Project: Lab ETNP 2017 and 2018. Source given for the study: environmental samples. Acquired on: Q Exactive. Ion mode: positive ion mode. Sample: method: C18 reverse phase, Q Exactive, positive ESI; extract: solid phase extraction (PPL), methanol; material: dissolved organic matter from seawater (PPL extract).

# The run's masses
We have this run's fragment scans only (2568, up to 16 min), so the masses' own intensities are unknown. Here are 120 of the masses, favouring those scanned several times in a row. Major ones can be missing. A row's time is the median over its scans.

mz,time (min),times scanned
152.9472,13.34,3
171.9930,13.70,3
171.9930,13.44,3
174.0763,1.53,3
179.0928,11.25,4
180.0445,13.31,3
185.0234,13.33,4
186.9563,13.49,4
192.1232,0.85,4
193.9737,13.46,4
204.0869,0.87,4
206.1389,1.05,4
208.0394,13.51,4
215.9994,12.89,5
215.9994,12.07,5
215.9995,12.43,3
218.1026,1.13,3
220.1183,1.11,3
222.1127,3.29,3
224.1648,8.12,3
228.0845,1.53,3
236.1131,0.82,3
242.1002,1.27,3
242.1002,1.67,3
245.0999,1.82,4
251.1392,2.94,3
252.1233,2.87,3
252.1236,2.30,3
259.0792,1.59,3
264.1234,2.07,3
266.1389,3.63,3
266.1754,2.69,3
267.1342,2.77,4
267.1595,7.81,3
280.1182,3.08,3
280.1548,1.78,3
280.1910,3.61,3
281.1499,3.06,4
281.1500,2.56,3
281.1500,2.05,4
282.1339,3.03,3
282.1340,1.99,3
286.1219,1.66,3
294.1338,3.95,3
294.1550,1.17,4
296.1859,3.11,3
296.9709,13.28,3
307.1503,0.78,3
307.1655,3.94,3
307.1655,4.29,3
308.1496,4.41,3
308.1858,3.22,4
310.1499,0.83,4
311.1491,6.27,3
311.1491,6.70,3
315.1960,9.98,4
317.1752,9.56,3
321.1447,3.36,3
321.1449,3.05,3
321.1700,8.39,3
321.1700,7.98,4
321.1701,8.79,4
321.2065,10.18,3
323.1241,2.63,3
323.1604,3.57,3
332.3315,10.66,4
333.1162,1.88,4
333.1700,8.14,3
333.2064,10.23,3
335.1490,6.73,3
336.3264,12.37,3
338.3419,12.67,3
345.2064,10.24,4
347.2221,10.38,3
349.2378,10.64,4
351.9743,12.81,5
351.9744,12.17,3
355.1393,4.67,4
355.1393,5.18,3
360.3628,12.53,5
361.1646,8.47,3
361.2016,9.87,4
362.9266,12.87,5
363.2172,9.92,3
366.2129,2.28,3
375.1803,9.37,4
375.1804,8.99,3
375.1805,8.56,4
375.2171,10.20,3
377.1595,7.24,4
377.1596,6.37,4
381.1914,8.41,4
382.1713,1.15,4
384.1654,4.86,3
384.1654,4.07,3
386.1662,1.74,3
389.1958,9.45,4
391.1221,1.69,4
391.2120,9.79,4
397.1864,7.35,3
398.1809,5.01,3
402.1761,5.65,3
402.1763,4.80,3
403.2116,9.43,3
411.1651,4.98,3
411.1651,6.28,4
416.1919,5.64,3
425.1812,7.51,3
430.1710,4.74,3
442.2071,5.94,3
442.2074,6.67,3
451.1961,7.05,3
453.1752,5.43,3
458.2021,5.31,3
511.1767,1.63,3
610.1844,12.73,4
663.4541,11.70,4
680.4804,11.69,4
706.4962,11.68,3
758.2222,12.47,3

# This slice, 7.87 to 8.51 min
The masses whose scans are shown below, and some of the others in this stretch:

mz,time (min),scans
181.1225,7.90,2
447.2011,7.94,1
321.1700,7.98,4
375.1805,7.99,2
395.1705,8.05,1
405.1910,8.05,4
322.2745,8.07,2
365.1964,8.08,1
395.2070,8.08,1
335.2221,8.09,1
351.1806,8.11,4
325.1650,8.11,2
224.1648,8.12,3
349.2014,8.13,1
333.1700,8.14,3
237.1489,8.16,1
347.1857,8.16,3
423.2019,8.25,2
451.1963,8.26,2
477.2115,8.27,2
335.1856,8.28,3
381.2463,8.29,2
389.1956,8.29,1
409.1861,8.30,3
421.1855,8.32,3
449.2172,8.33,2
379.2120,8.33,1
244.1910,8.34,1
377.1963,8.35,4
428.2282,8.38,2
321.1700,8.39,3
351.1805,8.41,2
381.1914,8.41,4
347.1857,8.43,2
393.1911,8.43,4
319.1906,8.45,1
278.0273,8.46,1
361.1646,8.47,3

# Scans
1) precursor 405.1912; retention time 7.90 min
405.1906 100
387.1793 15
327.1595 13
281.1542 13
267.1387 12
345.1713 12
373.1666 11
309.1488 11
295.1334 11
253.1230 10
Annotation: C22H29O7+; most likely C22H28O7 as [M+H]+. No structure assigned.
Peak assignments: m/z 253.1230 C17H17O2+ | m/z 267.1387 C18H19O2+ | m/z 281.1542 C19H21O2+ | m/z 295.1334 C19H19O3+ | m/z 309.1488 C20H21O3+ | m/z 327.1595 C20H23O4+ loss of C2H6O3 | m/z 345.1713 C20H25O5+ loss of C2H4O2 | m/z 373.1666 C21H25O6+ loss of CH4O | m/z 405.1906 precursor

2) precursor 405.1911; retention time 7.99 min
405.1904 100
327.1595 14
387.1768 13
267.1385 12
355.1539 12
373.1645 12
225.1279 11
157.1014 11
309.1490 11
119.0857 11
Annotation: C22H29O7+; most likely C22H28O7 as [M+H]+. No structure assigned.
Peak assignments: m/z 119.0857 C9H11+ | m/z 157.1014 C12H13+ | m/z 225.1279 C16H17O+ | m/z 267.1385 C18H19O2+ | m/z 309.1490 C20H21O3+ | m/z 327.1595 C20H23O4+ loss of C2H6O3 | m/z 355.1539 C21H23O5+ | m/z 373.1645 C21H25O6+ loss of CH4O | m/z 405.1904 precursor

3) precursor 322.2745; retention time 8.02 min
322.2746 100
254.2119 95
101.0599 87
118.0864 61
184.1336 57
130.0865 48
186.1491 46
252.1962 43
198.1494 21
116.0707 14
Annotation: C20H36NO2+; most likely C20H35NO2 as [M+H]+. No structure assigned.
Peak assignments: m/z 101.0599 C5H9O2+ | m/z 116.0707 C5H10NO2+ | m/z 118.0864 C5H12NO2+ | m/z 130.0865 C6H12NO2+ | m/z 184.1336 C10H18NO2+ | m/z 186.1491 C10H20NO2+ | m/z 198.1494 C11H20NO2+ | m/z 252.1962 C15H26NO2+ loss of C5H10 | m/z 254.2119 C15H28NO2+ loss of C5H8 | m/z 322.2746 precursor

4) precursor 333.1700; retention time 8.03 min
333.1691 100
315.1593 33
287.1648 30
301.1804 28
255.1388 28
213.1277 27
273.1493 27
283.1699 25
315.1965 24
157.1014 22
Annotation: Composition C19H25O5+; not identified further.
Peak assignments: m/z 157.1014 C12H13+ | m/z 213.1277 C15H17O+ | m/z 255.1388 C17H19O2+ loss of C2H6O3 | m/z 273.1493 C17H21O3+ loss of C2H4O2 | m/z 287.1648 C18H23O3+ loss of CH2O2 | m/z 315.1593 C19H23O4+ loss of H2O | m/z 333.1691 precursor

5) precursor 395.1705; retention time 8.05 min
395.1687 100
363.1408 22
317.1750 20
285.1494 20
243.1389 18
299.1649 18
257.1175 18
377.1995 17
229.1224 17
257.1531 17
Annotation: Best ion formula, uncertain: C20H27O8+.
Peak assignments: m/z 229.1224 C15H17O2+ | m/z 243.1389 C16H19O2+ | m/z 257.1175 C16H17O3+ | m/z 257.1531 C17H21O2+ | m/z 285.1494 C18H21O3+ | m/z 299.1649 C19H23O3+ loss of CH4O5 | m/z 317.1750 C19H25O4+ loss of CH2O4 | m/z 395.1687 precursor

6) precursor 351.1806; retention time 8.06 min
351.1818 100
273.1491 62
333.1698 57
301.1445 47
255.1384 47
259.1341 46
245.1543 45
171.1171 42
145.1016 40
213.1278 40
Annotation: C19H27O6+; most likely C19H26O6 as [M+H]+. No structure assigned.
Peak assignments: m/z 145.1016 C11H13+ | m/z 171.1171 C13H15+ | m/z 213.1278 C15H17O+ | m/z 245.1543 C16H21O2+ | m/z 255.1384 C17H19O2+ | m/z 259.1341 C16H19O3+ loss of C3H8O3 | m/z 273.1491 C17H21O3+ loss of C2H6O3 | m/z 301.1445 C18H21O4+ | m/z 333.1698 C19H25O5+ loss of H2O | m/z 351.1818 precursor

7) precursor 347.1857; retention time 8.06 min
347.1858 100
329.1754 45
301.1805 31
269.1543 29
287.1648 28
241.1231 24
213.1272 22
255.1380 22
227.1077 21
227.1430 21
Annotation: Composition C20H27O5+; not identified further.
Peak assignments: m/z 213.1272 C15H17O+ | m/z 227.1077 C15H15O2+ | m/z 227.1430 C16H19O+ | m/z 241.1231 C16H17O2+ | m/z 255.1380 C17H19O2+ loss of C3H8O3 | m/z 269.1543 C18H21O2+ loss of C2H6O3 | m/z 287.1648 C18H23O3+ loss of C2H4O2 | m/z 301.1805 C19H25O3+ loss of CH2O2 | m/z 329.1754 C20H25O4+ loss of H2O | m/z 347.1858 precursor

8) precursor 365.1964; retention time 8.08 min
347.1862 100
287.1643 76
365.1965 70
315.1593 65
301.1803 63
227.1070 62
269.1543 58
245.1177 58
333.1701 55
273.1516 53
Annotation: C20H29O6+; most likely C20H28O6 as [M+H]+. No structure assigned.
Peak assignments: m/z 245.1177 C15H17O3+ | m/z 269.1543 C18H21O2+ | m/z 287.1643 C18H23O3+ loss of C2H6O3 | m/z 301.1803 C19H25O3+ loss of CH2O2 + H2O | m/z 315.1593 C19H23O4+ | m/z 333.1701 C19H25O5+ loss of CH4O | m/z 347.1862 C20H27O5+ loss of H2O | m/z 365.1965 precursor

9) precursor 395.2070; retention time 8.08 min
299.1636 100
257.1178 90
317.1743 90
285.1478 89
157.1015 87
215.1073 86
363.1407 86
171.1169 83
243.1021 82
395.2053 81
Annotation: Composition C21H31O7+; not identified further.
Peak assignments: m/z 157.1015 C12H13+ | m/z 171.1169 C13H15+ | m/z 215.1073 C14H15O2+ | m/z 299.1636 C19H23O3+ | m/z 317.1743 C19H25O4+ loss of C2H6O3 | m/z 395.2053 precursor

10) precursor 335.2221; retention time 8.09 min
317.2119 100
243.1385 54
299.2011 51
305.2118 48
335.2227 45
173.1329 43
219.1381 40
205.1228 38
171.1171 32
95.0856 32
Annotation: Composition C20H31O4+; not identified further.
Peak assignments: m/z 95.0856 C7H11+ | m/z 171.1171 C13H15+ | m/z 173.1329 C13H17+ | m/z 205.1228 C13H17O2+ | m/z 219.1381 C14H19O2+ | m/z 299.2011 C20H27O2+ loss of 2 H2O | m/z 305.2118 C19H29O3+ loss of CH2O | m/z 317.2119 C20H29O3+ loss of H2O | m/z 335.2227 precursor

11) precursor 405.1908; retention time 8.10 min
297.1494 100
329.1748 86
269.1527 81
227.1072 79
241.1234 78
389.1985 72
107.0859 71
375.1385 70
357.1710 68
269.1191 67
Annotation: C22H29O7+; most likely C22H28O7 as [M+H]+. No structure assigned.
Peak assignments: m/z 107.0859 C8H11+ | m/z 227.1072 C15H15O2+ | m/z 241.1234 C16H17O2+ | m/z 297.1494 C19H21O3+ | m/z 329.1748 C20H25O4+ loss of C2H4O3 | m/z 357.1710 C21H25O5+ loss of CH4O2

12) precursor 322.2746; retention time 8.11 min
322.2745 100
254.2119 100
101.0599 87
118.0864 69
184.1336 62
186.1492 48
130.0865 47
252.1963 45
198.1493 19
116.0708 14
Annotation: C20H36NO2+; most likely C20H35NO2 as [M+H]+. No structure assigned.
Peak assignments: m/z 101.0599 C5H9O2+ | m/z 116.0708 C5H10NO2+ | m/z 118.0864 C5H12NO2+ | m/z 130.0865 C6H12NO2+ | m/z 184.1336 C10H18NO2+ | m/z 186.1492 C10H20NO2+ | m/z 198.1493 C11H20NO2+ | m/z 252.1963 C15H26NO2+ loss of C5H10 | m/z 254.2119 C15H28NO2+ loss of C5H8 | m/z 322.2745 precursor

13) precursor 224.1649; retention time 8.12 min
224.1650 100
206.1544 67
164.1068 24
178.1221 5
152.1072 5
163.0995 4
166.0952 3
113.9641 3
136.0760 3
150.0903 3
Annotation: C13H22NO2+; most likely C13H21NO2 as [M+H]+. No structure assigned.
Peak assignments: m/z 136.0760 C8H10NO+ loss of C5H12O | m/z 152.1072 C9H14NO+ loss of C4H8O | m/z 164.1068 C10H14NO+ loss of C3H8O | m/z 178.1221 C11H16NO+ loss of C2H6O | m/z 206.1544 C13H20NO+ loss of H2O | m/z 224.1650 precursor

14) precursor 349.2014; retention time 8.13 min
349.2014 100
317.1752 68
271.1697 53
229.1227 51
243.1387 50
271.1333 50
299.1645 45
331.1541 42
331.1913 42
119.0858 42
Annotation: Composition C20H29O5+; not identified further.
Peak assignments: m/z 119.0858 C9H11+ | m/z 229.1227 C15H17O2+ | m/z 243.1387 C16H19O2+ | m/z 271.1333 C17H19O3+ | m/z 271.1697 C18H23O2+ loss of C2H6O3 | m/z 299.1645 C19H23O3+ | m/z 317.1752 C19H25O4+ loss of CH4O | m/z 331.1913 C20H27O4+ loss of H2O | m/z 349.2014 precursor

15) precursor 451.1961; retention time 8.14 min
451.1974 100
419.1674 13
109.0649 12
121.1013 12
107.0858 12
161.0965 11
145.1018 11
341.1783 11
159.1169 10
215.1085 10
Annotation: Best ion formula, uncertain: C23H31O9+. This scan alone may not settle the call.
Peak assignments: m/z 107.0858 C8H11+ | m/z 109.0649 C7H9O+ | m/z 121.1013 C9H13+ | m/z 145.1018 C11H13+ | m/z 159.1169 C12H15+ | m/z 161.0965 C11H13O+ | m/z 451.1974 precursor

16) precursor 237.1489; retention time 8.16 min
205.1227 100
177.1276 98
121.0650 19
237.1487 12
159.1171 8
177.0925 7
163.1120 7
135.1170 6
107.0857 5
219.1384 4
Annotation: C14H21O3+; most likely C14H20O3 as [M+H]+. No structure assigned.
Peak assignments: m/z 107.0857 C8H11+ | m/z 121.0650 C8H9O+ | m/z 135.1170 C10H15+ | m/z 159.1171 C12H15+ loss of C2H6O3 | m/z 163.1120 C11H15O+ loss of C3H6O2 | m/z 177.1276 C12H17O+ loss of C2H4O2 | m/z 205.1227 C13H17O2+ loss of CH4O | m/z 219.1384 C14H19O2+ loss of H2O | m/z 237.1487 precursor

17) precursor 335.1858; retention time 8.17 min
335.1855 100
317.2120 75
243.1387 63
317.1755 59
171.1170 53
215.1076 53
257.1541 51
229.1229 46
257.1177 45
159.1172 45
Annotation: Composition C19H27O5+; not identified further.
Peak assignments: m/z 159.1172 C12H15+ | m/z 171.1170 C13H15+ | m/z 215.1076 C14H15O2+ | m/z 229.1229 C15H17O2+ | m/z 243.1387 C16H19O2+ loss of C3H8O3 | m/z 257.1177 C16H17O3+ | m/z 257.1541 C17H21O2+ loss of C2H6O3 | m/z 317.1755 C19H25O4+ loss of H2O | m/z 335.1855 precursor

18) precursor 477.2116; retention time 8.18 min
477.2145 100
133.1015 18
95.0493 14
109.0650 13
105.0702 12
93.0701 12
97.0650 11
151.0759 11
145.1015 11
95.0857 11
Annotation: Best ion formula, uncertain: C25H33O9+.
Peak assignments: m/z 93.0701 C7H9+ | m/z 95.0493 C6H7O+ | m/z 95.0857 C7H11+ | m/z 97.0650 C6H9O+ | m/z 105.0702 C8H9+ | m/z 109.0650 C7H9O+ | m/z 133.1015 C10H13+ | m/z 145.1015 C11H13+ | m/z 151.0759 C9H11O2+ | m/z 477.2145 precursor

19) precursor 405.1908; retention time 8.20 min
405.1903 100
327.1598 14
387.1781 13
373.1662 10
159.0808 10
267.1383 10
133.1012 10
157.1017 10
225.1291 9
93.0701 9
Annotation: C22H29O7+; most likely C22H28O7 as [M+H]+. No structure assigned.
Peak assignments: m/z 93.0701 C7H9+ | m/z 133.1012 C10H13+ | m/z 157.1017 C12H13+ | m/z 159.0808 C11H11O+ | m/z 267.1383 C18H19O2+ | m/z 327.1598 C20H23O4+ loss of C2H6O3 | m/z 373.1662 C21H25O6+ loss of CH4O | m/z 405.1903 precursor

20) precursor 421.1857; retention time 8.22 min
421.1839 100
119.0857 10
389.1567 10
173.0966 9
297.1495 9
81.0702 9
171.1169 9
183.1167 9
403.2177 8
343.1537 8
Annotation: Best ion formula, uncertain: C22H29O8+.
Possible structures for C22H28O8 [M+H]+ (probability): 0.10 C=C1C(=O)OC2C=C(C)C(OC(=O)C(=CC)CO)CC3OC3(C)CC(OC(C)=O)C12 | 0.90 none of these
Peak assignments: m/z 81.0702 C6H9+ | m/z 119.0857 C9H11+ | m/z 171.1169 C13H15+ | m/z 173.0966 C12H13O+ | m/z 183.1167 C14H15+ | m/z 297.1495 C19H21O3+ | m/z 343.1537 C20H23O5+ loss of C2H6O3 | m/z 421.1839 precursor

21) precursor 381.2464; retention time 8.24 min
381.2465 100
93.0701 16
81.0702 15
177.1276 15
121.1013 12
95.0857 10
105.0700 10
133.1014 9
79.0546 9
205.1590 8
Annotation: Candidate ion formulas, none certain: C22H37O3S+, score 0.53. Assuming C22H37O3S+: peaks explained: 205.1590 C14H21O+, 177.1276 C12H17O+, 133.1014 C10H13+, 121.1013 C9H13+, 105.0700 C8H9+, 95.0857 C7H11+, 93.0701 C7H9+, 81.0702 C6H9+, 79.0546 C6H7+.

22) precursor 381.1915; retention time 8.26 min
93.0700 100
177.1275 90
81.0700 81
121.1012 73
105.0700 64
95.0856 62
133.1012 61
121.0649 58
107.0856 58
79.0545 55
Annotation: Best ion formula, uncertain: C20H29O7+.
Peak assignments: m/z 79.0545 C6H7+ | m/z 81.0700 C6H9+ | m/z 93.0700 C7H9+ | m/z 95.0856 C7H11+ | m/z 105.0700 C8H9+ | m/z 107.0856 C8H11+ | m/z 121.0649 C8H9O+ | m/z 121.1012 C9H13+ | m/z 133.1012 C10H13+ | m/z 177.1275 C12H17O+

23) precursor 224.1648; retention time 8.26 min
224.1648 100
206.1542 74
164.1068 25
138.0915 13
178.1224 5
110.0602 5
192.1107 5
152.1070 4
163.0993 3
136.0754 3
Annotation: C13H22NO2+; most likely C13H21NO2 as [M+H]+. No structure assigned.
Peak assignments: m/z 110.0602 C6H8NO+ | m/z 138.0915 C8H12NO+ loss of C5H10O | m/z 152.1070 C9H14NO+ loss of C4H8O | m/z 164.1068 C10H14NO+ loss of C3H8O | m/z 178.1224 C11H16NO+ loss of C2H6O | m/z 206.1542 C13H20NO+ loss of H2O | m/z 224.1648 precursor

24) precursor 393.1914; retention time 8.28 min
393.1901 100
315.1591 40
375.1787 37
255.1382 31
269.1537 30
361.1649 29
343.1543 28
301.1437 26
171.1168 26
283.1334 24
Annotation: C21H29O7+; most likely C21H28O7 as [M+H]+. No structure assigned.
Peak assignments: m/z 171.1168 C13H15+ | m/z 255.1382 C17H19O2+ | m/z 269.1537 C18H21O2+ | m/z 283.1334 C18H19O3+ | m/z 301.1437 C18H21O4+ loss of C3H8O3 | m/z 315.1591 C19H23O4+ loss of C2H6O3 | m/z 343.1543 C20H23O5+ | m/z 361.1649 C20H25O6+ loss of CH4O | m/z 393.1901 precursor

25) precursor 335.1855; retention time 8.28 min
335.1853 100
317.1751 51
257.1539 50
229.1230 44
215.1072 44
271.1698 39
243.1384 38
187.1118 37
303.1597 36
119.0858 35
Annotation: Composition C19H27O5+; not identified further.
Peak assignments: m/z 119.0858 C9H11+ | m/z 187.1118 C13H15O+ | m/z 215.1072 C14H15O2+ | m/z 229.1230 C15H17O2+ | m/z 243.1384 C16H19O2+ loss of C3H8O3 | m/z 257.1539 C17H21O2+ loss of C2H6O3 | m/z 271.1698 C18H23O2+ loss of CH2O2 + H2O | m/z 303.1597 C18H23O4+ loss of CH4O | m/z 317.1751 C19H25O4+ loss of H2O | m/z 335.1853 precursor

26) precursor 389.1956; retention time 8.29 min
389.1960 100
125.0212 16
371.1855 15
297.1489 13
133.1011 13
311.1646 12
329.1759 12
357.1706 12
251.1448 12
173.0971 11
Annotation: Best ion formula, uncertain: C22H29O6+.
Peak assignments: m/z 133.1011 C10H13+ | m/z 173.0971 C12H13O+ | m/z 297.1489 C19H21O3+ loss of C3H8O3 | m/z 311.1646 C20H23O3+ loss of C2H6O3 | m/z 329.1759 C20H25O4+ loss of C2H4O2 | m/z 357.1706 C21H25O5+ loss of CH4O | m/z 371.1855 C22H27O5+ loss of H2O | m/z 389.1960 precursor

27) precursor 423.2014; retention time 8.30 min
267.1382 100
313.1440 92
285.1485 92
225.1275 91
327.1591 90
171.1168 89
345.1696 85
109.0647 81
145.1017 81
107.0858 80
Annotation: Best ion formula, uncertain: C22H31O8+.
Peak assignments: m/z 107.0858 C8H11+ | m/z 109.0647 C7H9O+ | m/z 145.1017 C11H13+ | m/z 171.1168 C13H15+ | m/z 225.1275 C16H17O+ | m/z 285.1485 C18H21O3+ | m/z 313.1440 C19H21O4+ | m/z 327.1591 C20H23O4+ | m/z 345.1696 C20H25O5+ loss of C2H6O3

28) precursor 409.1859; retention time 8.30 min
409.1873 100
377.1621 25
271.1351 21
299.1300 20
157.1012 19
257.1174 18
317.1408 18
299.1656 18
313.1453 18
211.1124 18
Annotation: Best ion formula, uncertain: C21H29O8+.
Peak assignments: m/z 157.1012 C12H13+ | m/z 211.1124 C15H15O+ | m/z 257.1174 C16H17O3+ | m/z 299.1656 C19H23O3+ | m/z 409.1873 precursor

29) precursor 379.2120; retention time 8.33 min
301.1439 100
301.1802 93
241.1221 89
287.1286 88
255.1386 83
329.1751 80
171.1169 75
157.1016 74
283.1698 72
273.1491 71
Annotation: C21H31O6+; most likely C21H30O6 as [M+H]+. No structure assigned.
Peak assignments: m/z 157.1016 C12H13+ | m/z 171.1169 C13H15+ | m/z 273.1491 C17H21O3+ | m/z 283.1698 C19H23O2+ | m/z 301.1439 C18H21O4+ | m/z 301.1802 C19H25O3+ loss of C2H6O3 | m/z 329.1751 C20H25O4+

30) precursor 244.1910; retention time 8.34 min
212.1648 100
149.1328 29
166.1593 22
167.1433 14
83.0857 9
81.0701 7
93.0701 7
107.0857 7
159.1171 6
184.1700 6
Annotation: C13H26NO3+; most likely C13H25NO3 as [M+H]+. No structure assigned. Class: Fatty Acyls.
Peak assignments: m/z 81.0701 C6H9+ | m/z 83.0857 C6H11+ | m/z 93.0701 C7H9+ | m/z 107.0857 C8H11+ | m/z 149.1328 C11H17+ | m/z 159.1171 C12H15+ | m/z 166.1593 C11H20N+ loss of C2H6O3 | m/z 167.1433 C11H19O+ loss of C2H7NO2 | m/z 184.1700 C11H22NO+ loss of C2H4O2 | m/z 212.1648 C12H22NO2+ loss of CH4O

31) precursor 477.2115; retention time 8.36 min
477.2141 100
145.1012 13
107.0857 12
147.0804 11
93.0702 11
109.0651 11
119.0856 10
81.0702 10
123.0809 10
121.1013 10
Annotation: Best ion formula, uncertain: C25H33O9+. This scan alone may not settle the call.
Peak assignments: m/z 81.0702 C6H9+ | m/z 93.0702 C7H9+ | m/z 107.0857 C8H11+ | m/z 109.0651 C7H9O+ | m/z 119.0856 C9H11+ | m/z 121.1013 C9H13+ | m/z 123.0809 C8H11O+ | m/z 145.1012 C11H13+ | m/z 147.0804 C10H11O+ | m/z 477.2141 precursor

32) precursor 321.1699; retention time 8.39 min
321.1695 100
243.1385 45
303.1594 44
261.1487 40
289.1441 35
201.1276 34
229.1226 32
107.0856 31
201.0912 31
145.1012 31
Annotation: Composition C18H25O5+; not identified further.
Peak assignments: m/z 107.0856 C8H11+ | m/z 145.1012 C11H13+ | m/z 201.0912 C13H13O2+ | m/z 201.1276 C14H17O+ | m/z 229.1226 C15H17O2+ loss of C3H8O3 | m/z 243.1385 C16H19O2+ loss of C2H6O3 | m/z 261.1487 C16H21O3+ loss of C2H4O2 | m/z 289.1441 C17H21O4+ loss of CH4O | m/z 303.1594 C18H23O4+ loss of H2O | m/z 321.1695 precursor

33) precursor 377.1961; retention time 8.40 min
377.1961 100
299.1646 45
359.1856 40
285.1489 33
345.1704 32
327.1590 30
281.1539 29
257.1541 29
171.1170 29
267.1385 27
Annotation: C21H29O6+; most likely C21H28O6 as [M+H]+. No structure assigned.
Peak assignments: m/z 171.1170 C13H15+ | m/z 257.1541 C17H21O2+ | m/z 267.1385 C18H19O2+ | m/z 281.1539 C19H21O2+ | m/z 285.1489 C18H21O3+ loss of C3H8O3 | m/z 299.1646 C19H23O3+ loss of C2H6O3 | m/z 327.1590 C20H23O4+ | m/z 345.1704 C20H25O5+ loss of CH4O | m/z 359.1856 C21H27O5+ loss of H2O | m/z 377.1961 precursor

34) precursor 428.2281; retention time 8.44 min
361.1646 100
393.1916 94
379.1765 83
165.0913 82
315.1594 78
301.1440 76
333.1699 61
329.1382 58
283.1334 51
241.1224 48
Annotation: C21H34NO8+; most likely C21H30O8 as [M+NH4]+. No structure assigned.
Peak assignments: m/z 165.0913 C10H13O2+ | m/z 283.1334 C18H19O3+ | m/z 301.1440 C18H21O4+ | m/z 315.1594 C19H23O4+ | m/z 329.1382 C19H21O5+ | m/z 333.1699 C19H25O5+ | m/z 361.1646 C20H25O6+ | m/z 379.1765 C20H27O7+ | m/z 393.1916 C21H29O7+ loss of H2O + NH3

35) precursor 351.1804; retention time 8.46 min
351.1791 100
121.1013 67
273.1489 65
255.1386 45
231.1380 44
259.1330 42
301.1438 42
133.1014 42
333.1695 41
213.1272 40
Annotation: Composition C19H27O6+; not identified further.
Peak assignments: m/z 121.1013 C9H13+ | m/z 133.1014 C10H13+ | m/z 213.1272 C15H17O+ | m/z 231.1380 C15H19O2+ | m/z 255.1386 C17H19O2+ | m/z 259.1330 C16H19O3+ loss of C3H8O3 | m/z 273.1489 C17H21O3+ loss of C2H6O3 | m/z 301.1438 C18H21O4+ | m/z 333.1695 C19H25O5+ loss of H2O | m/z 351.1791 precursor

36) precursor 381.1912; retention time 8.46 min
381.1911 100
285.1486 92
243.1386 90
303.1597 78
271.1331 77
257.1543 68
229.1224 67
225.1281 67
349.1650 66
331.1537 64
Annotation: C20H29O7+; most likely C20H28O7 as [M+H]+. No structure assigned.
Peak assignments: m/z 229.1224 C15H17O2+ | m/z 243.1386 C16H19O2+ | m/z 257.1543 C17H21O2+ | m/z 271.1331 C17H19O3+ | m/z 285.1486 C18H21O3+ | m/z 303.1597 C18H23O4+ loss of C2H6O3 | m/z 331.1537 C19H23O5+ | m/z 349.1650 C19H25O6+ loss of CH4O | m/z 381.1911 precursor

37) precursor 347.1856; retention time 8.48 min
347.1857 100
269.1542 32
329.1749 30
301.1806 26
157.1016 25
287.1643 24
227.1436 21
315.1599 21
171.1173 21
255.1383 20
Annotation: Composition C20H27O5+; not identified further.
Peak assignments: m/z 157.1016 C12H13+ | m/z 171.1173 C13H15+ | m/z 227.1436 C16H19O+ | m/z 255.1383 C17H19O2+ loss of C3H8O3 | m/z 269.1542 C18H21O2+ loss of C2H6O3 | m/z 287.1643 C18H23O3+ loss of C2H4O2 | m/z 301.1806 C19H25O3+ loss of CH2O2 | m/z 315.1599 C19H23O4+ loss of CH4O | m/z 329.1749 C20H25O4+ loss of H2O | m/z 347.1857 precursor

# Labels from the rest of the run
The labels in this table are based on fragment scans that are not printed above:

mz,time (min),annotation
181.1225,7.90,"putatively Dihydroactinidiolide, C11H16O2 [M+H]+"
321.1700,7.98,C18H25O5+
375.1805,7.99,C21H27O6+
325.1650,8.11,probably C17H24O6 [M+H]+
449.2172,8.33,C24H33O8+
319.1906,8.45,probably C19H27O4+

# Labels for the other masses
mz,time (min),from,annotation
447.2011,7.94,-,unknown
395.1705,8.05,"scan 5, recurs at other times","tentatively C20H27O8+ (perhaps background, or a peak's tail)"
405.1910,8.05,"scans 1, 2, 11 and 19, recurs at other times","probably C22H28O7 [M+H]+ (perhaps background, or a peak's tail)"
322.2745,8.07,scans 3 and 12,probably C20H35NO2 [M+H]+
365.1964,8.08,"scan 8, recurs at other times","probably C20H28O6 [M+H]+ (perhaps background, or a peak's tail)"
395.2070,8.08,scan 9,C21H31O7+
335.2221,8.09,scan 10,C20H31O4+
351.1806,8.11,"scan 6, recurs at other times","probably C19H26O6 [M+H]+ (perhaps background, or a peak's tail)"
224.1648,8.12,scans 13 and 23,probably C13H21NO2 [M+H]+
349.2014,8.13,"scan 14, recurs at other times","C20H29O5+ (perhaps background, or a peak's tail)"
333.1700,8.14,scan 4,C19H25O5+
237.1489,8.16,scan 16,probably C14H20O3 [M+H]+
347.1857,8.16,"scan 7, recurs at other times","C20H27O5+ (perhaps background, or a peak's tail)"
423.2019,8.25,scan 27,tentatively C22H31O8+
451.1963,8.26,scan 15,tentatively C23H31O9+
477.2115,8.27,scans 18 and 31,tentatively C25H33O9+
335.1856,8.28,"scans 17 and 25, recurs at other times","C19H27O5+ (perhaps background, or a peak's tail)"
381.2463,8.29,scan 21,unknown
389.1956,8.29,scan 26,tentatively C22H29O6+
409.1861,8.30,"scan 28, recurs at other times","tentatively C21H29O8+ (perhaps background, or a peak's tail)"
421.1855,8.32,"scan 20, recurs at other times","tentatively C22H29O8+ (perhaps background, or a peak's tail)"
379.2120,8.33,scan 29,probably C21H30O6 [M+H]+
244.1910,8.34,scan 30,probably C13H25NO3 [M+H]+
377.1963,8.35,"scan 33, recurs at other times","probably C21H28O6 [M+H]+ (perhaps background, or a peak's tail)"
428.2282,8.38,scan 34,probably C21H30O8 [M+NH4]+
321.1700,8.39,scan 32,C18H25O5+
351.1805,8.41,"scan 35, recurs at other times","C19H27O6+ (perhaps background, or a peak's tail)"
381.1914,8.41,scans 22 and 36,probably C20H28O7 [M+H]+
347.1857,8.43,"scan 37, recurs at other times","C20H27O5+ (perhaps background, or a peak's tail)"
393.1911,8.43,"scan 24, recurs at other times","probably C21H28O7 [M+H]+ (perhaps background, or a peak's tail)"
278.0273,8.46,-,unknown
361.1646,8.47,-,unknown